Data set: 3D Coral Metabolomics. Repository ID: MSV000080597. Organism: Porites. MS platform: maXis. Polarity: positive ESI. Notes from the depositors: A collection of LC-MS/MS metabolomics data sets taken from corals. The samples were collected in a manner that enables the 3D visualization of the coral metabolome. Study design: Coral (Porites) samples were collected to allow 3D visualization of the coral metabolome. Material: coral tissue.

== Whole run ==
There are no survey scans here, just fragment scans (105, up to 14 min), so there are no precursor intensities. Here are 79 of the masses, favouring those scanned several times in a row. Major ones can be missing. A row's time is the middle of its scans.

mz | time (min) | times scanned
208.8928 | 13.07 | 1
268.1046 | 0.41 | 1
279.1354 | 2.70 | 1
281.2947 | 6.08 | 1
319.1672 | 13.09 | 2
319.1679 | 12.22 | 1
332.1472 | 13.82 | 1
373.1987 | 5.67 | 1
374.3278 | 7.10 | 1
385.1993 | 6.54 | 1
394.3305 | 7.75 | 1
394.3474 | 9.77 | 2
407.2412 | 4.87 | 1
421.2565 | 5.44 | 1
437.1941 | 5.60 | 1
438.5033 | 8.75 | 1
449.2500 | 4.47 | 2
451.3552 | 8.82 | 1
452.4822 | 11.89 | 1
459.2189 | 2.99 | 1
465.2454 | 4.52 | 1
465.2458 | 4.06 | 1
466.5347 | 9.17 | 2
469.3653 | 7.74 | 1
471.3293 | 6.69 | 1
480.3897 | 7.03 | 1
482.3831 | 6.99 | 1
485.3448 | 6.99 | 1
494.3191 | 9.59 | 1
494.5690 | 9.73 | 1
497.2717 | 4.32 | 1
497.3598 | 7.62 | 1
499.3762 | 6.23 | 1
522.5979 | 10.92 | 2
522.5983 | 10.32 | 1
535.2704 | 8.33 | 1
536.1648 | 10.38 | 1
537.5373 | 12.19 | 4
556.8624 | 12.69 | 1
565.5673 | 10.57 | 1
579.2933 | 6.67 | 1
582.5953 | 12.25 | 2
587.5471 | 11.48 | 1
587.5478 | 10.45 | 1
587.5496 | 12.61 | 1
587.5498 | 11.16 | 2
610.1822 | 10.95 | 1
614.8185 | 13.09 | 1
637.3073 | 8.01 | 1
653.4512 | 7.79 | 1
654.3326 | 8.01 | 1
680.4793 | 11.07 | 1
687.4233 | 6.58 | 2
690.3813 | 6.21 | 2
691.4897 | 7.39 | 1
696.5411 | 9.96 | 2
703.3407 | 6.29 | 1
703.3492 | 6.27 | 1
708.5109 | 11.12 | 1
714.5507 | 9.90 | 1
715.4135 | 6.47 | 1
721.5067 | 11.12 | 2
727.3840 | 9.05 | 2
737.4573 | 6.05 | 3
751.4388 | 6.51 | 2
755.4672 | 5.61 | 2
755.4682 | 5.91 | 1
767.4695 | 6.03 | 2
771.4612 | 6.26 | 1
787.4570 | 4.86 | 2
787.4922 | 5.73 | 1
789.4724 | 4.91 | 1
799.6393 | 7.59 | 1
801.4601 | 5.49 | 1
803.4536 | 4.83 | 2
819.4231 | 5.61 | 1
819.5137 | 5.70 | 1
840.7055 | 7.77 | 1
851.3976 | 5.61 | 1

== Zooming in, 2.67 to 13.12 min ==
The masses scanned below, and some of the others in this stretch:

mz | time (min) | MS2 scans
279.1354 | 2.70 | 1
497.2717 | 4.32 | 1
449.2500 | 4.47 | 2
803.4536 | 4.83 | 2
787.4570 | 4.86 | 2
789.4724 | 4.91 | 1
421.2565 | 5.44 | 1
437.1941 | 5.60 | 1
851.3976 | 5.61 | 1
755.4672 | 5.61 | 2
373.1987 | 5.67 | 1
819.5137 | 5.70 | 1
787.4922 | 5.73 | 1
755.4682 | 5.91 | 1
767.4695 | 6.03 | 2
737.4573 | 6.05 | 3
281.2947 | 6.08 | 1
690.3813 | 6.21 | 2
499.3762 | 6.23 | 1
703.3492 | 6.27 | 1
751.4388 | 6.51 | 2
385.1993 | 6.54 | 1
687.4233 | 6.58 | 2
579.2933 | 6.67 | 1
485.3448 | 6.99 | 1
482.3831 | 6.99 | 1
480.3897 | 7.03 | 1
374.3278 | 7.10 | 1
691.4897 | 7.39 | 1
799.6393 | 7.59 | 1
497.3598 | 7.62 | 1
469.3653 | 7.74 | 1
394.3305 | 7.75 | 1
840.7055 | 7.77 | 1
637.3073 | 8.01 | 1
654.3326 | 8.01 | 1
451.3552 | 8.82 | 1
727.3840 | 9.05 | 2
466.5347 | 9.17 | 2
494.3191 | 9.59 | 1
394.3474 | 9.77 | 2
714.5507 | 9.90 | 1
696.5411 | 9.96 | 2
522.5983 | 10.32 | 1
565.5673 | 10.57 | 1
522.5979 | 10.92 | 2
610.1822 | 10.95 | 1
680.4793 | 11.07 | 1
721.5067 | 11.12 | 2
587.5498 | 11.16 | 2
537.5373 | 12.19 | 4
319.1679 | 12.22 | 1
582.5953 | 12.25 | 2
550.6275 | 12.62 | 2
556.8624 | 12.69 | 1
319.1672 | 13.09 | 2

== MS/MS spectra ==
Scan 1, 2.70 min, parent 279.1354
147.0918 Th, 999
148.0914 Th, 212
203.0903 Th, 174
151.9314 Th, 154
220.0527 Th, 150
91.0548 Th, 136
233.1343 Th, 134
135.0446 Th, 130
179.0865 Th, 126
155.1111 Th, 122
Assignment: Tentative composition C14H19N2O4+.
Peak formulas, by exact mass:
  91.0548 C7H7+
  135.0446 C8H7O2+
  147.0918 C9H11N2+
Candidates for C14H18N2O4 [M+H]+, with the chance of each:
  alpha-ribazole, Cc1cc2ncn(C3OC(CO)C(O)C3O)c2cc1C, p=49%
  other, p=51%

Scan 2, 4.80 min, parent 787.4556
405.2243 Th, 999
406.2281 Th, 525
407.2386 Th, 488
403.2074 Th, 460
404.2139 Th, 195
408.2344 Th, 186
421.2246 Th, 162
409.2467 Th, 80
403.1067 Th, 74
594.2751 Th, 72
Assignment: Tentative composition C42H68NaO12+. A better scan would help confirm this.
Peak formulas, by exact mass:
  421.2246 C23H33O7+

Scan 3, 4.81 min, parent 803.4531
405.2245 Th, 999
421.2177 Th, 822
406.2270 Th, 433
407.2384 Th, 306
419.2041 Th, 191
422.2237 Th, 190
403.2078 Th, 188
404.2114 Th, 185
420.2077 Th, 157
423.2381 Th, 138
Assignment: C42H68NaO13+; most likely C42H68O13 as [M+Na]+. No structure assigned.

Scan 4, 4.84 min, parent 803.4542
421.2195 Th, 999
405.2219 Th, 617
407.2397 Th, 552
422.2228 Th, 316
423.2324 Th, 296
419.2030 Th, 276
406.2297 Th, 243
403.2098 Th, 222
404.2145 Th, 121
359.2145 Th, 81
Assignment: Composition C42H68NaO13+; not identified further. Likely class: Macrolides and analogues.

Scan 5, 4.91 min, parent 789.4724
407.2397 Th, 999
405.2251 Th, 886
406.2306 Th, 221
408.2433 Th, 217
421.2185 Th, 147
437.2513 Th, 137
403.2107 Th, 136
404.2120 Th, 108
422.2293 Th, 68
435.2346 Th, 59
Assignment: Tentative composition C42H70NaO12+.

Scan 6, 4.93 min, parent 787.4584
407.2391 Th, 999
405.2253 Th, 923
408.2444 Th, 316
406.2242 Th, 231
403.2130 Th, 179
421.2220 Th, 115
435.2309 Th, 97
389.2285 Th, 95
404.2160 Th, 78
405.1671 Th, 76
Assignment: Tentative composition C42H68NaO12+.
Peak formulas, by exact mass:
  403.2130 C23H31O6+

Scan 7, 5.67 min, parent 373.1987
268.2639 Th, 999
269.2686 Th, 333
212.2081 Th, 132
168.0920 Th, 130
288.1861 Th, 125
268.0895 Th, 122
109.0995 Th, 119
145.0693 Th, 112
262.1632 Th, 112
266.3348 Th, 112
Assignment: Tentative composition C20H30NaO5+. Some main peaks are unassigned, so the spectrum may be mixed.

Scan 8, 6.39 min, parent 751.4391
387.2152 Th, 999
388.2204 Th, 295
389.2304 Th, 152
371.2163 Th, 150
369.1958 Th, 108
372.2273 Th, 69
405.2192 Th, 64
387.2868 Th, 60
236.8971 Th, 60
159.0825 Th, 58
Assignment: Tentative composition C42H64NaO10+.
Peak formulas, by exact mass:
  371.2163 C21H32NaO4+

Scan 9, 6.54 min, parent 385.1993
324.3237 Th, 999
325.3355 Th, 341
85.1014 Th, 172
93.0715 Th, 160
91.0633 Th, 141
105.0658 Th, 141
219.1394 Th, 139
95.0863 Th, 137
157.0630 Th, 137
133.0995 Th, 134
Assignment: Tentative composition C21H30NaO5+. Some main peaks are unassigned, so the spectrum may be mixed.

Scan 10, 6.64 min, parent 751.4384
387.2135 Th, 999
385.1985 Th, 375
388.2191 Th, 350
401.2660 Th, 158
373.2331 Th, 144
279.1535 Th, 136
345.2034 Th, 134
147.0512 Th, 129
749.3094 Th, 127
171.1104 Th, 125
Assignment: Tentative composition C42H64NaO10+.
Peak formulas, by exact mass:
  373.2331 C21H34NaO4+

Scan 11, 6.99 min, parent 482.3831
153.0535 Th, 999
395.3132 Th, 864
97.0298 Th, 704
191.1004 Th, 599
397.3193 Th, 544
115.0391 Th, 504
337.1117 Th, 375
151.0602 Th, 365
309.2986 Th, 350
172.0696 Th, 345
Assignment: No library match. No confident formula. Fragments with one fitting formula: 115.0391 C5H7O3+.

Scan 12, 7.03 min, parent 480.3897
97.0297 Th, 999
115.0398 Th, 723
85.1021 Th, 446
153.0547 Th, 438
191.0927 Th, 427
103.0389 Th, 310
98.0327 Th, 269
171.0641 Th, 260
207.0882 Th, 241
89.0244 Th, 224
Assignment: C25H54NO7+; most likely C25H50O7 as [M+NH4]+. No structure assigned.
Peak formulas, by exact mass:
  85.1021 C6H13+
  89.0244 C3H5O3+
  97.0297 C5H5O2+
  103.0389 C4H7O3+
  115.0398 C5H7O3+
  153.0547 C8H9O3+
  171.0641 C8H11O4+
  191.0927 C8H15O5+
Candidates for C25H50O7 [M+NH4]+, with the chance of each:
  sacrotride A, CCCCCCC(C)CCCCCCCCCOCC(O)COC1C(O)C(O)C(O)C1O, p=38%
  CCCCCCCCCCCCCCCC(O)C(C)COC1OC(CO)C(O)C(O)C1O, p=7%
  2-(hydroxymethyl)-6-(3-methoxyoctadecoxy)oxane-3,4,5-triol, CCCCCCCCCCCCCCCC(CCOC1OC(CO)C(O)C(O)C1O)OC, p=4%
  CC(C)CCCCCCCCCCCCCCOCC(O)COC1C(O)C(O)C(O)C1O, p=3%
  other, p=48%

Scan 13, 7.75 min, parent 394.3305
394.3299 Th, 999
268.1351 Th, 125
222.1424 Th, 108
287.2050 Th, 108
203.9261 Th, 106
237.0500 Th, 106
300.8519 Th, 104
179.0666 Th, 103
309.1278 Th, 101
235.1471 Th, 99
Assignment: Tentative composition C22H45NNaO3+. This ion alone may not settle the call.

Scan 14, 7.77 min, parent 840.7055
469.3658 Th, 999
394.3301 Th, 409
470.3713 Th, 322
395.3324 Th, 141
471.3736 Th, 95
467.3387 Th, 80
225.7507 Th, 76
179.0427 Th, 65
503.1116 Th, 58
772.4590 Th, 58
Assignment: Tentative composition C53H94NO6+.
Peak formulas, by exact mass:
  394.3301 C24H44NO3+
  467.3387 C27H47O6+
  469.3658 C31H49O3+

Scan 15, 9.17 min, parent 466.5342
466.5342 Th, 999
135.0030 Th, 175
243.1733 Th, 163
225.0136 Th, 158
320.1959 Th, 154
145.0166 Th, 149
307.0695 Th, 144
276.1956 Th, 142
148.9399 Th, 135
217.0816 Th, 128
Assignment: Tentative composition C32H68N+. Some main peaks are unassigned, so the spectrum may be mixed.

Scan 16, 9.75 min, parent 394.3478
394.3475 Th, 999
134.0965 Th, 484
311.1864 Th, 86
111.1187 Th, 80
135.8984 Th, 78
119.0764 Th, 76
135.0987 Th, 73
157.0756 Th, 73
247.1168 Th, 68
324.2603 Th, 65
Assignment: [M+H]+ of C28H43N; a weak lead is DODPA, CC(C)(C)CC(C)(C)c1ccc(Nc2ccc(C(C)(C)CC(C)(C)C)cc2)cc1 or something close to it.

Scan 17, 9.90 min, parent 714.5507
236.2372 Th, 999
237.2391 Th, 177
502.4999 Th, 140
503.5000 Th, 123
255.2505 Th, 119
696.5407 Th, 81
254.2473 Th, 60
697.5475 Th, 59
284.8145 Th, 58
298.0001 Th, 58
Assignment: Composition C40H76NO9+; not identified further. Likely class: Sphingolipids.
Peak formulas, by exact mass:
  236.2372 C16H30N+
  254.2473 C16H32NO+
  502.4999 C34H64NO+
  696.5407 C40H74NO8+ (H2O lost)

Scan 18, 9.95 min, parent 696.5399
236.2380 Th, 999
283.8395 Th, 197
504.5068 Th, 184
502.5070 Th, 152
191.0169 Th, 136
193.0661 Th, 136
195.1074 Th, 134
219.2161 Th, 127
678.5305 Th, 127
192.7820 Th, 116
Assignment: Composition C40H74NO8+; not identified further.

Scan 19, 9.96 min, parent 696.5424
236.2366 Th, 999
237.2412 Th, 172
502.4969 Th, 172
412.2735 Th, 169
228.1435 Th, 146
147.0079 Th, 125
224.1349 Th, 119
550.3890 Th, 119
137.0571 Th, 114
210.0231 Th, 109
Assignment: Composition C40H74NO8+; not identified further. A better scan would help confirm this.
Peak formulas, by exact mass:
  210.0231 C5H8NO8+
  236.2366 C16H30N+
  502.4969 C34H64NO+

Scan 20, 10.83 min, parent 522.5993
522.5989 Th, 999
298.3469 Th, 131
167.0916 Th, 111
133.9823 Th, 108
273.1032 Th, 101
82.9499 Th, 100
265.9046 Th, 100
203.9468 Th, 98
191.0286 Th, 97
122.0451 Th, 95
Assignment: Tentative composition C36H76N+. A better scan would help confirm this.

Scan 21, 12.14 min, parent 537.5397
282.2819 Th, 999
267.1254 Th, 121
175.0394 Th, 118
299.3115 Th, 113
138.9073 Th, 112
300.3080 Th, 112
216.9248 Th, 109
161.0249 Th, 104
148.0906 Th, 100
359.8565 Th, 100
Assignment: Tentative composition C34H69N2O2+. A better scan would help confirm this.

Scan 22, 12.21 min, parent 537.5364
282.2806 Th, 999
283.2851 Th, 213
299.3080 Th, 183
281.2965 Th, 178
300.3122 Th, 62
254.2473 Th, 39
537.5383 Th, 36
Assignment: [M+H]+ of C34H68N2O2; a weak lead is N-[2-(hexadecanoylamino)ethyl]hexadecanamide, CCCCCCCCCCCCCCCC(=O)NCCNC(=O)CCCCCCCCCCCCCCC or something close to it. Likely class: Fatty Acyls.
Peak formulas, by exact mass:
  281.2965 C18H37N2+
  282.2806 C18H36NO+
  299.3080 C18H39N2O+
  537.5383 C34H69N2O2+ precursor

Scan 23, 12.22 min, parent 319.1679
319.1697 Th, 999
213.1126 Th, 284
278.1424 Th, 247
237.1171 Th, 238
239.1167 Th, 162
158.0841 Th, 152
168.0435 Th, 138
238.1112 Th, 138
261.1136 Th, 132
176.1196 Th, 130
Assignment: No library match. Ranked ion formulas (unconfirmed): C14H27N2O4S+, score 0.16.

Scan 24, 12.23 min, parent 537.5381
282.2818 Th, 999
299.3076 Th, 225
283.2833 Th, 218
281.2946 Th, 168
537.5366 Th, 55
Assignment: Tentative composition C34H69N2O2+. A better scan would help confirm this.

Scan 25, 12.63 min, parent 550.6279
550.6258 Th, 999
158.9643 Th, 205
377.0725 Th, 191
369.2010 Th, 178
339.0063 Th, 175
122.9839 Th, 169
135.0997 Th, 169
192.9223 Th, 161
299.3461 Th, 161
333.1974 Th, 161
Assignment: Tentative composition C38H80N+. Some main peaks are unassigned, so the spectrum may be mixed.

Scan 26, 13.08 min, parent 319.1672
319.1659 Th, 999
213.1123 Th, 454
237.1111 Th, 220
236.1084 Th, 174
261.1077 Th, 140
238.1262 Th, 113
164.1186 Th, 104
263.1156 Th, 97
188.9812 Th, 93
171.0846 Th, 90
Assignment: Tentative composition C18H19N6+.

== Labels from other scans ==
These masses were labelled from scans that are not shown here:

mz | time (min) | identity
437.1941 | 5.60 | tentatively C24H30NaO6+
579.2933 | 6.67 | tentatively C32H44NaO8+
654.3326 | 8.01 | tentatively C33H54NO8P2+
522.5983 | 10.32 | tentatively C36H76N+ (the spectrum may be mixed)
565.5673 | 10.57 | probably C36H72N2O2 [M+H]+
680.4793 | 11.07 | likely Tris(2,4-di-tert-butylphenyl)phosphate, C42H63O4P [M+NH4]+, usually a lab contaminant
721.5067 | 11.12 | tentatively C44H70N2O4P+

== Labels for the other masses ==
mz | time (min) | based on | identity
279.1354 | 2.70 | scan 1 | tentatively C14H19N2O4+
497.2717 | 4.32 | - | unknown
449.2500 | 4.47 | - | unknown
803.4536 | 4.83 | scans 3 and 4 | probably C42H68O13 [M+Na]+
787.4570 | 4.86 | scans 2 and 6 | tentatively C42H68NaO12+
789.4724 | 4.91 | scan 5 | tentatively C42H70NaO12+
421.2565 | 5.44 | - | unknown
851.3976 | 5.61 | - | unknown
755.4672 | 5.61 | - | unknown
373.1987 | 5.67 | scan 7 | tentatively C20H30NaO5+ (the spectrum may be mixed)
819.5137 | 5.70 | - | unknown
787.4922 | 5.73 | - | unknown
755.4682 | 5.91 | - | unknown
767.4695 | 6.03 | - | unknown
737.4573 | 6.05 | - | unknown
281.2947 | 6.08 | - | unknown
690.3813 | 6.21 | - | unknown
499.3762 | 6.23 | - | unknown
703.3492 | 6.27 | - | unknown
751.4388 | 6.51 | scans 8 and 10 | tentatively C42H64NaO10+
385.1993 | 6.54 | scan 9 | tentatively C21H30NaO5+ (the spectrum may be mixed)
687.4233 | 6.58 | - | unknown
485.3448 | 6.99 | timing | probably [M+Na]+ of the molecule that gives 480.3897 (C25H50O7)
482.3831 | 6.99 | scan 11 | unknown
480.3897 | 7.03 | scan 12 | probably C25H50O7 [M+NH4]+
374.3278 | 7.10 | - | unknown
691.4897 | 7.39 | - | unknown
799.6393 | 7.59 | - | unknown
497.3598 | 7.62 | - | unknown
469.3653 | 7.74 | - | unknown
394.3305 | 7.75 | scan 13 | tentatively C22H45NNaO3+
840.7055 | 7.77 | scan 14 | tentatively C53H94NO6+
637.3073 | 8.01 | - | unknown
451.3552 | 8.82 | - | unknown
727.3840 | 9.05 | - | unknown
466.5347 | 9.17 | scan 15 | tentatively C32H68N+ (the spectrum may be mixed)
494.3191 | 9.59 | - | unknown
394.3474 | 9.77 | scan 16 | tentatively DODPA or an isomer, C28H43N [M+H]+, usually a lab contaminant
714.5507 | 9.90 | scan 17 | C40H76NO9+
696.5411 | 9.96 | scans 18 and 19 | probably C40H74NO8+
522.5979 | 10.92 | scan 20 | tentatively C36H76N+
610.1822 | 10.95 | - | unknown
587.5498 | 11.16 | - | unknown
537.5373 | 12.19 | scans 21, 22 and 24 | tentatively N-[2-(hexadecanoylamino)ethyl]hexadecanamide or an isomer, C34H68N2O2 [M+H]+, usually a lab contaminant
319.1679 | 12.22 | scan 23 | unknown
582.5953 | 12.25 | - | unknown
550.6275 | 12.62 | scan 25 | tentatively C38H80N+ (the spectrum may be mixed)
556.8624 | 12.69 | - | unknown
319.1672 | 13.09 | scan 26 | tentatively C18H19N6+

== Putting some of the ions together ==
- At 7.03 min, 2 masses probably come from one molecule, C25H50O7: 480.3897 [M+NH4]+ and 485.3448 [M+Na]+.